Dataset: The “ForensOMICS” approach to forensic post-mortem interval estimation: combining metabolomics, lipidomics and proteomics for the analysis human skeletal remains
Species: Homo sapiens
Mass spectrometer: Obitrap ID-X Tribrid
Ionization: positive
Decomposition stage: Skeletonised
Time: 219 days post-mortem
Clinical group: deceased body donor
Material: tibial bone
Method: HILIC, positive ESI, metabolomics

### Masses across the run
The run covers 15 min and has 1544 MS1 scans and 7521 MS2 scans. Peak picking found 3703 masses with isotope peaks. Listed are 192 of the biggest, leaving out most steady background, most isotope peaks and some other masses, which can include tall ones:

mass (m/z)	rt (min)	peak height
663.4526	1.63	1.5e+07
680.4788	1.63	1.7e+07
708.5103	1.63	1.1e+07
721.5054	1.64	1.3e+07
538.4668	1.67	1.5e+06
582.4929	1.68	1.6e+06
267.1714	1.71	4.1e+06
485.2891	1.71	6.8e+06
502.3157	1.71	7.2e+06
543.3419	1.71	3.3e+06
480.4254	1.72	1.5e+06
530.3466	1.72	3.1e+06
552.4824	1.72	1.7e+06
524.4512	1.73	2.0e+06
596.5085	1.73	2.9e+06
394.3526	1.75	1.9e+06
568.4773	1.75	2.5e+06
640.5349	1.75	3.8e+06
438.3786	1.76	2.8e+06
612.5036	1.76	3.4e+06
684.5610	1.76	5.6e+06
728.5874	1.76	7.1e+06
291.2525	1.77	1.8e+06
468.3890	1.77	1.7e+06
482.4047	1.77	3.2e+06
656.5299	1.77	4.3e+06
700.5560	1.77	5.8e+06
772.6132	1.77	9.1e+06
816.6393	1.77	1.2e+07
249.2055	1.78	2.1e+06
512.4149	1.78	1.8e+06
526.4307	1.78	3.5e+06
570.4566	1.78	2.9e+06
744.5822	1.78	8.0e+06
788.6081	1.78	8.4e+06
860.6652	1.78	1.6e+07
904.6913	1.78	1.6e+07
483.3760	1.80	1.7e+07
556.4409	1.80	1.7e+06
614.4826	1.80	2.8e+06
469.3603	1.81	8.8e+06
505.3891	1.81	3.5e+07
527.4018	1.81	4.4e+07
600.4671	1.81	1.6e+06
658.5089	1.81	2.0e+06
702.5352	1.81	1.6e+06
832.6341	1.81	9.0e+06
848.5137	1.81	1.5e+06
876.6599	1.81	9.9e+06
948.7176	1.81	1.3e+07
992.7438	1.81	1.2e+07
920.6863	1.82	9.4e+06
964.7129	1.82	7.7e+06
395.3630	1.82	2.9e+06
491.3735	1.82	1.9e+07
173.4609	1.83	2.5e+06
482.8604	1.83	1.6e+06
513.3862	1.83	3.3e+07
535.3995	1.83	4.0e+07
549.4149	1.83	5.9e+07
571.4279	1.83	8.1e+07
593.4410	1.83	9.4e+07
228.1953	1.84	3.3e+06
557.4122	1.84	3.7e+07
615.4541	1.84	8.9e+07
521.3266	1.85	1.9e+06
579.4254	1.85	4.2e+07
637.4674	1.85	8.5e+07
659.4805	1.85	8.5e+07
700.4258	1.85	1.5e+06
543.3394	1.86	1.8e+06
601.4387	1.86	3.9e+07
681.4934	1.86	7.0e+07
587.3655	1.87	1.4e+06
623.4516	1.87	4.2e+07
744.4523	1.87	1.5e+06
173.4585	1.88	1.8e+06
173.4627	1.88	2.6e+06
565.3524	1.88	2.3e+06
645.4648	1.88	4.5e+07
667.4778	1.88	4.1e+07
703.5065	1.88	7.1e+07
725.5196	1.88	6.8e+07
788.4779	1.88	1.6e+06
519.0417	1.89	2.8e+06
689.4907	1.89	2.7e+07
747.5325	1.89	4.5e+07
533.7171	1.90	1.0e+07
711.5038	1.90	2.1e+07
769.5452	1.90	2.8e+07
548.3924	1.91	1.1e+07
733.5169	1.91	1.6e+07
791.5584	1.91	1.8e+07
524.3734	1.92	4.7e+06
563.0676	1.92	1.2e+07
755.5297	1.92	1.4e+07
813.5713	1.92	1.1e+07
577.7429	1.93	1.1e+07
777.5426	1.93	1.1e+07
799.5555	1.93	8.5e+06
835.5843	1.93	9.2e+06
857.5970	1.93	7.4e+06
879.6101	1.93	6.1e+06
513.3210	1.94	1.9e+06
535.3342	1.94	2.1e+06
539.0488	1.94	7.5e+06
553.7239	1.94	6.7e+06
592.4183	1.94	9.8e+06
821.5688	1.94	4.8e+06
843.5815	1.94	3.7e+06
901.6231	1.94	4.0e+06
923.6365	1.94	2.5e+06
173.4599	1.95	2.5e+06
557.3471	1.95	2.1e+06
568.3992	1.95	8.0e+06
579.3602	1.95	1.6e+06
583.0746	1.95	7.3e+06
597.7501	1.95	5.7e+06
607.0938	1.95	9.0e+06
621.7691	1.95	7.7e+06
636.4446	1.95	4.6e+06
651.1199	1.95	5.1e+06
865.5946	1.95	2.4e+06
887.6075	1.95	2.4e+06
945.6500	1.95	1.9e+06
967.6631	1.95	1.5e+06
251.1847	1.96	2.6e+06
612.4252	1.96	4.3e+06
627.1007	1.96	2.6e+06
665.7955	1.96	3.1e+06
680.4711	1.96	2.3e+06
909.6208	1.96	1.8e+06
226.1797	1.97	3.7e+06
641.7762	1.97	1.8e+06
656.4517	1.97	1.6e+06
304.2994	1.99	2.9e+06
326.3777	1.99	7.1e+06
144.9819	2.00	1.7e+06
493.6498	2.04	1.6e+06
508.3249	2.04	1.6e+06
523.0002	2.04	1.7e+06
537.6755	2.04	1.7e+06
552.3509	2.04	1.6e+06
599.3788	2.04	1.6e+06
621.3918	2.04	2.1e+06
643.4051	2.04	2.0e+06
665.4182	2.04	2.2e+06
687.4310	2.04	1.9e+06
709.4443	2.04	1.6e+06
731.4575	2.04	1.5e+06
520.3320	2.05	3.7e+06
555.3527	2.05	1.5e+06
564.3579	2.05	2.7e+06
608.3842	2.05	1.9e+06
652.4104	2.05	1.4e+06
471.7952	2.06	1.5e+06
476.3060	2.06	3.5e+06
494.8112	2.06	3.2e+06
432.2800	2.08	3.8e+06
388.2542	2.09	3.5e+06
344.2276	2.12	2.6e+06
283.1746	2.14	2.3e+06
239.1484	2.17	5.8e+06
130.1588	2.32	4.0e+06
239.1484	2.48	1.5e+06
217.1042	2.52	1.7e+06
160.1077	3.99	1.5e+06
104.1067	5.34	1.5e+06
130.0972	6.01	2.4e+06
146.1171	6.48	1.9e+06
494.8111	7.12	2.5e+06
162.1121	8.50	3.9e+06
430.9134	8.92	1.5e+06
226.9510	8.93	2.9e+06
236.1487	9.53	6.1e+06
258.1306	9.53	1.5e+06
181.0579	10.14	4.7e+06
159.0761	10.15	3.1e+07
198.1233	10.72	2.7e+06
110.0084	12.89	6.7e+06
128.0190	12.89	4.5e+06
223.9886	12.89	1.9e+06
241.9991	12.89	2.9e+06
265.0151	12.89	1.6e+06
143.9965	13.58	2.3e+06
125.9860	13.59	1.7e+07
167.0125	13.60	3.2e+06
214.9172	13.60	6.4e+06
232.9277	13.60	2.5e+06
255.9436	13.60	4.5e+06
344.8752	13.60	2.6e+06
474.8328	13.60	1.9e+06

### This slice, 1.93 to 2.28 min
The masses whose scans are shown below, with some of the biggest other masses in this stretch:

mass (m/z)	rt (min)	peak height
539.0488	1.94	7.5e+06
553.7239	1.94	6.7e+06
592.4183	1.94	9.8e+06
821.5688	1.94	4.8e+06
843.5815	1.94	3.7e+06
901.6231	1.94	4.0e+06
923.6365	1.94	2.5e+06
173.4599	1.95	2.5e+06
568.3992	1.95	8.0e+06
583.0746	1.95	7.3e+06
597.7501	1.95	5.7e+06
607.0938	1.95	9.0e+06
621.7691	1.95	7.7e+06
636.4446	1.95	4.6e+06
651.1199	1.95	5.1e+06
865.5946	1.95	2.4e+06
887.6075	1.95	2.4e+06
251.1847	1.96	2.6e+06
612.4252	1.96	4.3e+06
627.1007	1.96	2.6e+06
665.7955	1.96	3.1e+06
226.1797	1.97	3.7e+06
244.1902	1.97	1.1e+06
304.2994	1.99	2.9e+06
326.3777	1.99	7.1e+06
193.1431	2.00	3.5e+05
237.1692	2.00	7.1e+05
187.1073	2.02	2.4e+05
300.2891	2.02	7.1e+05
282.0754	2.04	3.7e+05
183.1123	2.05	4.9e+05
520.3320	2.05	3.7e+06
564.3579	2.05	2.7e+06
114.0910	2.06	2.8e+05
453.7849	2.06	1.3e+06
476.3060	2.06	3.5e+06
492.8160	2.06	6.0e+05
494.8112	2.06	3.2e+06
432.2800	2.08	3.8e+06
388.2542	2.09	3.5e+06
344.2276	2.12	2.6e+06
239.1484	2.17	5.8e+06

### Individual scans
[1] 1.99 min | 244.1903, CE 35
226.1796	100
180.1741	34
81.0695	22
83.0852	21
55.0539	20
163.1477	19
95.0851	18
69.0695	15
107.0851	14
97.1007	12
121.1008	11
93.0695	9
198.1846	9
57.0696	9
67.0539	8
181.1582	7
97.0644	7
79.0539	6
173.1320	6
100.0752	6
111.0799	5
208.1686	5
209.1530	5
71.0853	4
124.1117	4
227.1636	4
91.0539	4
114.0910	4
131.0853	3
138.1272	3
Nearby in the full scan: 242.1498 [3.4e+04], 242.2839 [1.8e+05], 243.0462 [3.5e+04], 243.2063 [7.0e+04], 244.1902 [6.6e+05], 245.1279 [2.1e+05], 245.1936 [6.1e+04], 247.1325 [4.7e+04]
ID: C13H26NO3+; most likely C13H25NO3 as [M+H]+. No structure assigned. Class: Fatty Acyls.
Possible structures for C13H25NO3 [M+H]+ (probability):
  13-amino-13-oxotridecanoic acid, NC(=O)CCCCCCCCCCCC(=O)O (in silico) (0.21)
  other (0.79)
Fragment ions:
  226.1796: C13H24NO2+
  209.1530: C13H21O2+
  208.1686: C13H22NO+
  198.1846: C12H24NO+
  181.1582: C12H21O+
  180.1741: C12H22N+
  173.1320: C13H17+
  163.1477: C12H19+
  124.1117: C8H14N+
  121.1008: C9H13+
  111.0799: C7H11O+
  107.0851: C8H11+
  100.0752: C5H10NO+
  97.1007: C7H13+
  97.0644: C6H9O+
  95.0851: C7H11+
  93.0695: C7H9+
  83.0852: C6H11+
  81.0695: C6H9+
  79.0539: C6H7+
  71.0853: C5H11+
  69.0695: C5H9+
  67.0539: C5H7+
  57.0696: C4H9+
  55.0539: C4H7+

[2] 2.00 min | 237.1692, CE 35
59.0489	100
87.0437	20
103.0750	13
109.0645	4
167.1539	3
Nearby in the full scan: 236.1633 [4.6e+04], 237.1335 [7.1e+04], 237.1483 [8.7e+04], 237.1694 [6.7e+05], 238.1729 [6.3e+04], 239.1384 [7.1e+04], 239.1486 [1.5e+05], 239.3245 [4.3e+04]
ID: C11H25O5+; most likely C11H24O5 as [M+H]+. No structure assigned. Class: Organooxygen compounds.
Fragment ions:
  109.0645: C7H9O+
  103.0750: C5H11O2+
  87.0437: C4H7O2+
  59.0489: C3H7O+

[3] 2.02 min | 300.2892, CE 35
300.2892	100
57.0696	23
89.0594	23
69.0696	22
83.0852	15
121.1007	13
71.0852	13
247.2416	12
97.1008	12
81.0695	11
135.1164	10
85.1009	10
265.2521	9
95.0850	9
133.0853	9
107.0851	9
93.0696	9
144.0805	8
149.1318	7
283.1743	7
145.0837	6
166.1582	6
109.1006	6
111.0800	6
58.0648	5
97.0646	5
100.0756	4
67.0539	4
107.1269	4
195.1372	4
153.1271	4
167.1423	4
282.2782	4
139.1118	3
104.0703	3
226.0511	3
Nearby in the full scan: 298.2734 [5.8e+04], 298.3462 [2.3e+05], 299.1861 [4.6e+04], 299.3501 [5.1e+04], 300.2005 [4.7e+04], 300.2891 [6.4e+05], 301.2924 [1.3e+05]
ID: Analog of FA 18:1 amide; mass difference +18.0106, +H2O. That gives C18H38NO2+. Treat the relationship as a lead only.
Fragment ions:
  300.2892: C18H38NO2+ (precursor)
  282.2782: C18H36NO+
  265.2521: C18H33O+
  247.2416: C18H31+
  153.1271: C10H17O+
  149.1318: C11H17+
  139.1118: C9H15O+
  135.1164: C10H15+
  121.1007: C9H13+
  111.0800: C7H11O+
  109.1006: C8H13+
  107.0851: C8H11+
  104.0703: C4H10NO2+
  100.0756: C5H10NO+
  97.1008: C7H13+
  97.0646: C6H9O+
  95.0850: C7H11+
  93.0696: C7H9+
  85.1009: C6H13+
  83.0852: C6H11+
  81.0695: C6H9+
  71.0852: C5H11+
  69.0696: C5H9+
  67.0539: C5H7+
  57.0696: C4H9+

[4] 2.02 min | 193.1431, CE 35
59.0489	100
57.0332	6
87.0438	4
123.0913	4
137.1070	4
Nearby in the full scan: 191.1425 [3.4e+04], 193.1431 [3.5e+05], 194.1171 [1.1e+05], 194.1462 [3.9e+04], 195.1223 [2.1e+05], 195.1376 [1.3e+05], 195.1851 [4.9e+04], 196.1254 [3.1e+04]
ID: C9H21O4+; most likely C9H20O4 as [M+H]+. No structure assigned. Class: Organooxygen compounds.
Possible structures for C9H20O4 [M+H]+ (probability):
  2-[2-(2-hydroxypropoxy)propoxy]propan-1-ol, CC(O)COC(C)COC(C)CO (0.19)
  1-[2-(2-hydroxypropoxy)propoxy]propan-2-ol, CC(O)COCC(C)OCC(C)O (0.10)
  3-[3-(3-hydroxypropoxy)propoxy]propan-1-ol, OCCCOCCCOCCCO (0.07)
  other (0.64)
Fragment ions:
  87.0438: C4H7O2+
  59.0489: C3H7O+
  57.0332: C3H5O+

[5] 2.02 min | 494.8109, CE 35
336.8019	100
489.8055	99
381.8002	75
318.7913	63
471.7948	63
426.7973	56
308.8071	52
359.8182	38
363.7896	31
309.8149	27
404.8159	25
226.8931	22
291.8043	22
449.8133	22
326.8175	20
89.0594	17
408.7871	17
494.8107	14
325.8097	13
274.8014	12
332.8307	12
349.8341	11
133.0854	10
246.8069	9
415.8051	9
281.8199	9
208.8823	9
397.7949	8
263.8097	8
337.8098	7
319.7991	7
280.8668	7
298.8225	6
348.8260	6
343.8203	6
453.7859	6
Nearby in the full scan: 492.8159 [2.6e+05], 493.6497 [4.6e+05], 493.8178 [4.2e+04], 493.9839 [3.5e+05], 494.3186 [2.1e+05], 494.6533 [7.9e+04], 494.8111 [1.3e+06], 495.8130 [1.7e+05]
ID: Reads as inorganic or metal-containing ion.

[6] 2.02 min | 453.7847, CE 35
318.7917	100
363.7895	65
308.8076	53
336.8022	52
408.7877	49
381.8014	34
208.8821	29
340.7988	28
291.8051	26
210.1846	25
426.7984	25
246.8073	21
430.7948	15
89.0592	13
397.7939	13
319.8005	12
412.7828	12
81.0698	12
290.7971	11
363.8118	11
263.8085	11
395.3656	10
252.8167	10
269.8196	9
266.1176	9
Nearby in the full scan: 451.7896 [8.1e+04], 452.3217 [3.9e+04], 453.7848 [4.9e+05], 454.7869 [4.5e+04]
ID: Reads as inorganic or metal-containing ion.

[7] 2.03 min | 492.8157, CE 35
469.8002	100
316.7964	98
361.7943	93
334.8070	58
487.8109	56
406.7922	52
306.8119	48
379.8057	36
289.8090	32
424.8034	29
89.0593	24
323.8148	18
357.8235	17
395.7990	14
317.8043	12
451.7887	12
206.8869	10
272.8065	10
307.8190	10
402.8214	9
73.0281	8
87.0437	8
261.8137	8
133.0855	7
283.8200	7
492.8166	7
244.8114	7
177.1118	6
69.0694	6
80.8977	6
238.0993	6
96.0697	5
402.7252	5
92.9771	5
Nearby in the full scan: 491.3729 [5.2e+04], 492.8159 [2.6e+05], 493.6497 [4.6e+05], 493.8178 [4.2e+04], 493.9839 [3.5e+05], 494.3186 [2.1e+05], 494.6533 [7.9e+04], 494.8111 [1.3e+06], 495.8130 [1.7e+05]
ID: Reads as inorganic or metal-containing ion.

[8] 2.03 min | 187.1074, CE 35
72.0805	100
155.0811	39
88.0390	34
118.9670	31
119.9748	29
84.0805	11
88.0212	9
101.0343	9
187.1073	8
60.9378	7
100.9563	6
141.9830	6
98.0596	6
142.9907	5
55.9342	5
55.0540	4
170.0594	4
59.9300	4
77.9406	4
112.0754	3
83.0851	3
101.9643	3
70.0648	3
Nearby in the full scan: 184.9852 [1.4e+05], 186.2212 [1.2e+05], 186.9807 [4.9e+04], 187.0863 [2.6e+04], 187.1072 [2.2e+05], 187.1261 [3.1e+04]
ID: C8H15N2O3+; most likely C8H14N2O3 as [M+H]+. No structure assigned. Class: Carboxylic acids and derivatives.
Possible structures for C8H14N2O3 [M+H]+ (probability):
  methyl N-(2-oxo-2-pyrrolidin-1-ylethyl)carbamate, COC(=O)NCC(=O)N1CCCC1 (0.43)
  other (0.57)
Fragment ions:
  187.1073: C8H15N2O3+ (precursor)
  155.0811: C7H11N2O2+
  101.0343: C3H5N2O2+
  98.0596: C5H8NO+
  88.0390: C3H6NO2+
  84.0805: C5H10N+
  72.0805: C4H10N+
  55.0540: C4H7+

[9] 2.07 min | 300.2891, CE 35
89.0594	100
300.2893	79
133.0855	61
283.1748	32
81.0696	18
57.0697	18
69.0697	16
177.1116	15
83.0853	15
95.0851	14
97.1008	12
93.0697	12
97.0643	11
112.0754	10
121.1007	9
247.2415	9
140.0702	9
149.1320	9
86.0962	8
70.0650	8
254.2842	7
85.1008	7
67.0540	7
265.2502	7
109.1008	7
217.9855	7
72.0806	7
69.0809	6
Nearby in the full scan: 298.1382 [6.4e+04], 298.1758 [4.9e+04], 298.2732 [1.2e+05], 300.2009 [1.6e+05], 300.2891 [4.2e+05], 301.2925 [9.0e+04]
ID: Ion formula C18H38NO2+; adduct and structure open.
Fragment ions:
  300.2893: C18H38NO2+ (precursor)
  254.2842: C17H36N+
  247.2415: C18H31+
  149.1320: C11H17+
  121.1007: C9H13+
  112.0754: C6H10NO+
  109.1008: C8H13+
  97.1008: C7H13+
  97.0643: C6H9O+
  95.0851: C7H11+
  93.0697: C7H9+
  86.0962: C5H12N+
  85.1008: C6H13+
  83.0853: C6H11+
  81.0696: C6H9+
  72.0806: C4H10N+
  70.0650: C4H8N+
  69.0697: C5H9+
  67.0540: C5H7+
  57.0697: C4H9+

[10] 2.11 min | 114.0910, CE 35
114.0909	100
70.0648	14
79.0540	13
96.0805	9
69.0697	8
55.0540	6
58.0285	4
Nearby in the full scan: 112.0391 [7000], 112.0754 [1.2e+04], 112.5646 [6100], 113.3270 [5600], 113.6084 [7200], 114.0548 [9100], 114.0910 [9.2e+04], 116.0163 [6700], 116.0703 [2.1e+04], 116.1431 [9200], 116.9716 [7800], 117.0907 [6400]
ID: Ion formula C6H12NO+; adduct and structure open.
Fragment ions:
  114.0909: C6H12NO+ (precursor)
  96.0805: C6H10N+
  79.0540: C6H7+
  70.0648: C4H8N+
  69.0697: C5H9+
  58.0285: C2H4NO+
  55.0540: C4H7+

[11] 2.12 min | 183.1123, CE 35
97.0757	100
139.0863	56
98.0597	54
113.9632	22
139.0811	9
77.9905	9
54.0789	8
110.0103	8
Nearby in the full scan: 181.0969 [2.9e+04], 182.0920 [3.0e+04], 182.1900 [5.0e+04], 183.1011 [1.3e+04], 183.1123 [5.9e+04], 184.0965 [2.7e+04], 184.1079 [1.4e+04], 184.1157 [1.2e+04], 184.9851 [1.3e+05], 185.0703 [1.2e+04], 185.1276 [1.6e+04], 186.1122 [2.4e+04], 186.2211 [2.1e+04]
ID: Ion formula C9H15N2O2+; adduct and structure open.
Fragment ions:
  139.0863: C7H11N2O+
  98.0597: C5H8NO+
  97.0757: C5H9N2+

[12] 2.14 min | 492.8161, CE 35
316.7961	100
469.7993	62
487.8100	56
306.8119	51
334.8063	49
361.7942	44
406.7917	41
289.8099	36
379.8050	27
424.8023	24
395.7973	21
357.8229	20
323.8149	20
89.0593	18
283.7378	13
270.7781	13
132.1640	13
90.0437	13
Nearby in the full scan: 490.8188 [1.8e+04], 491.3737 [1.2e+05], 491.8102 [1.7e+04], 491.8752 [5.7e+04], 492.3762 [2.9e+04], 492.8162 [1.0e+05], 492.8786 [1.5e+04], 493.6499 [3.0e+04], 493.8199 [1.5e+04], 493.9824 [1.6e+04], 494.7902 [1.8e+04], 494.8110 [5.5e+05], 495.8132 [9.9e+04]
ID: Reads as inorganic or metal-containing ion.

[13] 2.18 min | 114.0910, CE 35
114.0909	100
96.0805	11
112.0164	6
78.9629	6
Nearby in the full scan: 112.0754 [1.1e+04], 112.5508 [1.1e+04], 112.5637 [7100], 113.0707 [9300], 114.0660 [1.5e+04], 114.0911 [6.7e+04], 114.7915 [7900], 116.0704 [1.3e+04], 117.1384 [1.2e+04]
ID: Ion formula C6H12NO+; adduct and structure open.

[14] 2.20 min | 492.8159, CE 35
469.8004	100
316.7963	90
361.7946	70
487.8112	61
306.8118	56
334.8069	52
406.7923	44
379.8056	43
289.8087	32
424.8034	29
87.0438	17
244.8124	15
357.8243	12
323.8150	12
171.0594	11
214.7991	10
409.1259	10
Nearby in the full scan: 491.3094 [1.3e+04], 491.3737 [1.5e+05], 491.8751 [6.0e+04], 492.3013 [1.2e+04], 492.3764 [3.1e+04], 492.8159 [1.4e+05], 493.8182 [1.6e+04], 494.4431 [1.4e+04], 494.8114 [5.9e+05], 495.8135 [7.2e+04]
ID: Reads as inorganic or metal-containing ion.

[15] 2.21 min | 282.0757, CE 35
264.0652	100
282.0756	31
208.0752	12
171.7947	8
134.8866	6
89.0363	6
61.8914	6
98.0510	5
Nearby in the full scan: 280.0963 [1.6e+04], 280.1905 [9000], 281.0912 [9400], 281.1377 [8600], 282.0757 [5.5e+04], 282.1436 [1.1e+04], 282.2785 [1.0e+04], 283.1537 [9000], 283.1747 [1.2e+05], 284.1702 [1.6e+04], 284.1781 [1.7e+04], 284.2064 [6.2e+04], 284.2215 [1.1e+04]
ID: Tentative composition C16H12NO4+.
Fragment ions:
  282.0756: C16H12NO4+ (precursor)
  264.0652: C16H10NO3+
  208.0752: C14H10NO+

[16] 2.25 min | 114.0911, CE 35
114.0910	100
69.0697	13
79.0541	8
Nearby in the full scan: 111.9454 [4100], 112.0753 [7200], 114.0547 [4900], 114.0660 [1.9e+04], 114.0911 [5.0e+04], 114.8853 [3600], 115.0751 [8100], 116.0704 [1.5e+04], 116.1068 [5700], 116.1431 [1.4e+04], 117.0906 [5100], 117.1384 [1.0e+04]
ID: Ion formula C6H12NO+; adduct and structure open. May be an in-source fragment.
Fragment ions:
  114.0910: C6H12NO+ (precursor)
  79.0541: C6H7+
  69.0697: C5H9+

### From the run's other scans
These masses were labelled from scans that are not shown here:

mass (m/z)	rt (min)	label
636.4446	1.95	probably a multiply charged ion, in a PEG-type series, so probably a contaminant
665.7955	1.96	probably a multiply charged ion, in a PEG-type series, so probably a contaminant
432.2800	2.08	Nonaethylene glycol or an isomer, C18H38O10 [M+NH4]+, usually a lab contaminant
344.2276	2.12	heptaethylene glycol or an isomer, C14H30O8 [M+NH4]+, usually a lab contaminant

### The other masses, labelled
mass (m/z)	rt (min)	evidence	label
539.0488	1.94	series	probably an ethoxylated polymer, one of a series 44.026 Da apart in neutral mass
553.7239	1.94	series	probably an ethoxylated polymer, one of a series 44.026 Da apart in neutral mass
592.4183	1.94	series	probably an ethoxylated polymer, one of a series 44.026 Da apart in neutral mass
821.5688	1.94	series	probably an ethoxylated polymer, one of a series 44.026 Da apart in neutral mass
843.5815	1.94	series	probably an ethoxylated polymer, one of a series 44.026 Da apart in neutral mass
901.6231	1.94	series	probably an ethoxylated polymer, one of a series 44.026 Da apart in neutral mass
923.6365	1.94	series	probably an ethoxylated polymer, one of a series 44.026 Da apart in neutral mass
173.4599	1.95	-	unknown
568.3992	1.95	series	probably an ethoxylated polymer, one of a series 44.026 Da apart in neutral mass
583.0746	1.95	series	probably an ethoxylated polymer, one of a series 44.026 Da apart in neutral mass
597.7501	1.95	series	probably an ethoxylated polymer, one of a series 44.026 Da apart in neutral mass
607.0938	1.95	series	probably an ethoxylated polymer, one of a series 44.026 Da apart in neutral mass
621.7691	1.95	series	probably an ethoxylated polymer, one of a series 44.026 Da apart in neutral mass
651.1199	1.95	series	probably an ethoxylated polymer, one of a series 44.026 Da apart in neutral mass
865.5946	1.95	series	probably an ethoxylated polymer, one of a series 44.026 Da apart in neutral mass
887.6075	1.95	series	probably an ethoxylated polymer, one of a series 44.026 Da apart in neutral mass
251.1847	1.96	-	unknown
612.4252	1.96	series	probably an ethoxylated polymer, one of a series 44.026 Da apart in neutral mass
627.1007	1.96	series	probably an ethoxylated polymer, one of a series 44.026 Da apart in neutral mass
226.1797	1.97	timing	probably [M+H-H2O]+ of the molecule that gives 244.1902 (C13H25NO3)
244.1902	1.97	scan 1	probably C13H25NO3 [M+H]+
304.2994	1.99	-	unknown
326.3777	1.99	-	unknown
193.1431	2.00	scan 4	probably C9H20O4 [M+H]+
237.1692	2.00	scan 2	probably C11H24O5 [M+H]+
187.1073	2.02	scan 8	probably C8H14N2O3 [M+H]+
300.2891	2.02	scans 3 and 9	C18H38NO2+
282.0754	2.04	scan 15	tentatively C16H12NO4+
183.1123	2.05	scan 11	C9H15N2O2+
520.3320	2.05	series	probably an ethoxylated polymer, one of a series 44.026 Da apart in neutral mass
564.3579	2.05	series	probably an ethoxylated polymer, one of a series 44.026 Da apart in neutral mass
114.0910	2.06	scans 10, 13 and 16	C6H12NO+
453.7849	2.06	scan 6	probably an inorganic or metal-containing ion
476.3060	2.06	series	probably an ethoxylated polymer, one of a series 44.026 Da apart in neutral mass
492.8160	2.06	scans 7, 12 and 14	probably an inorganic or metal-containing ion
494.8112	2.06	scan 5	probably an inorganic or metal-containing ion
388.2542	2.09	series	probably an ethoxylated polymer, one of a series 44.026 Da apart in neutral mass
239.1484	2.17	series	probably an ethoxylated polymer, one of a series 44.026 Da apart in neutral mass

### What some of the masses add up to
- At 1.97 min, 2 masses probably come from one molecule, C13H25NO3: 244.1902 [M+H]+ and 226.1797 [M+H-H2O]+.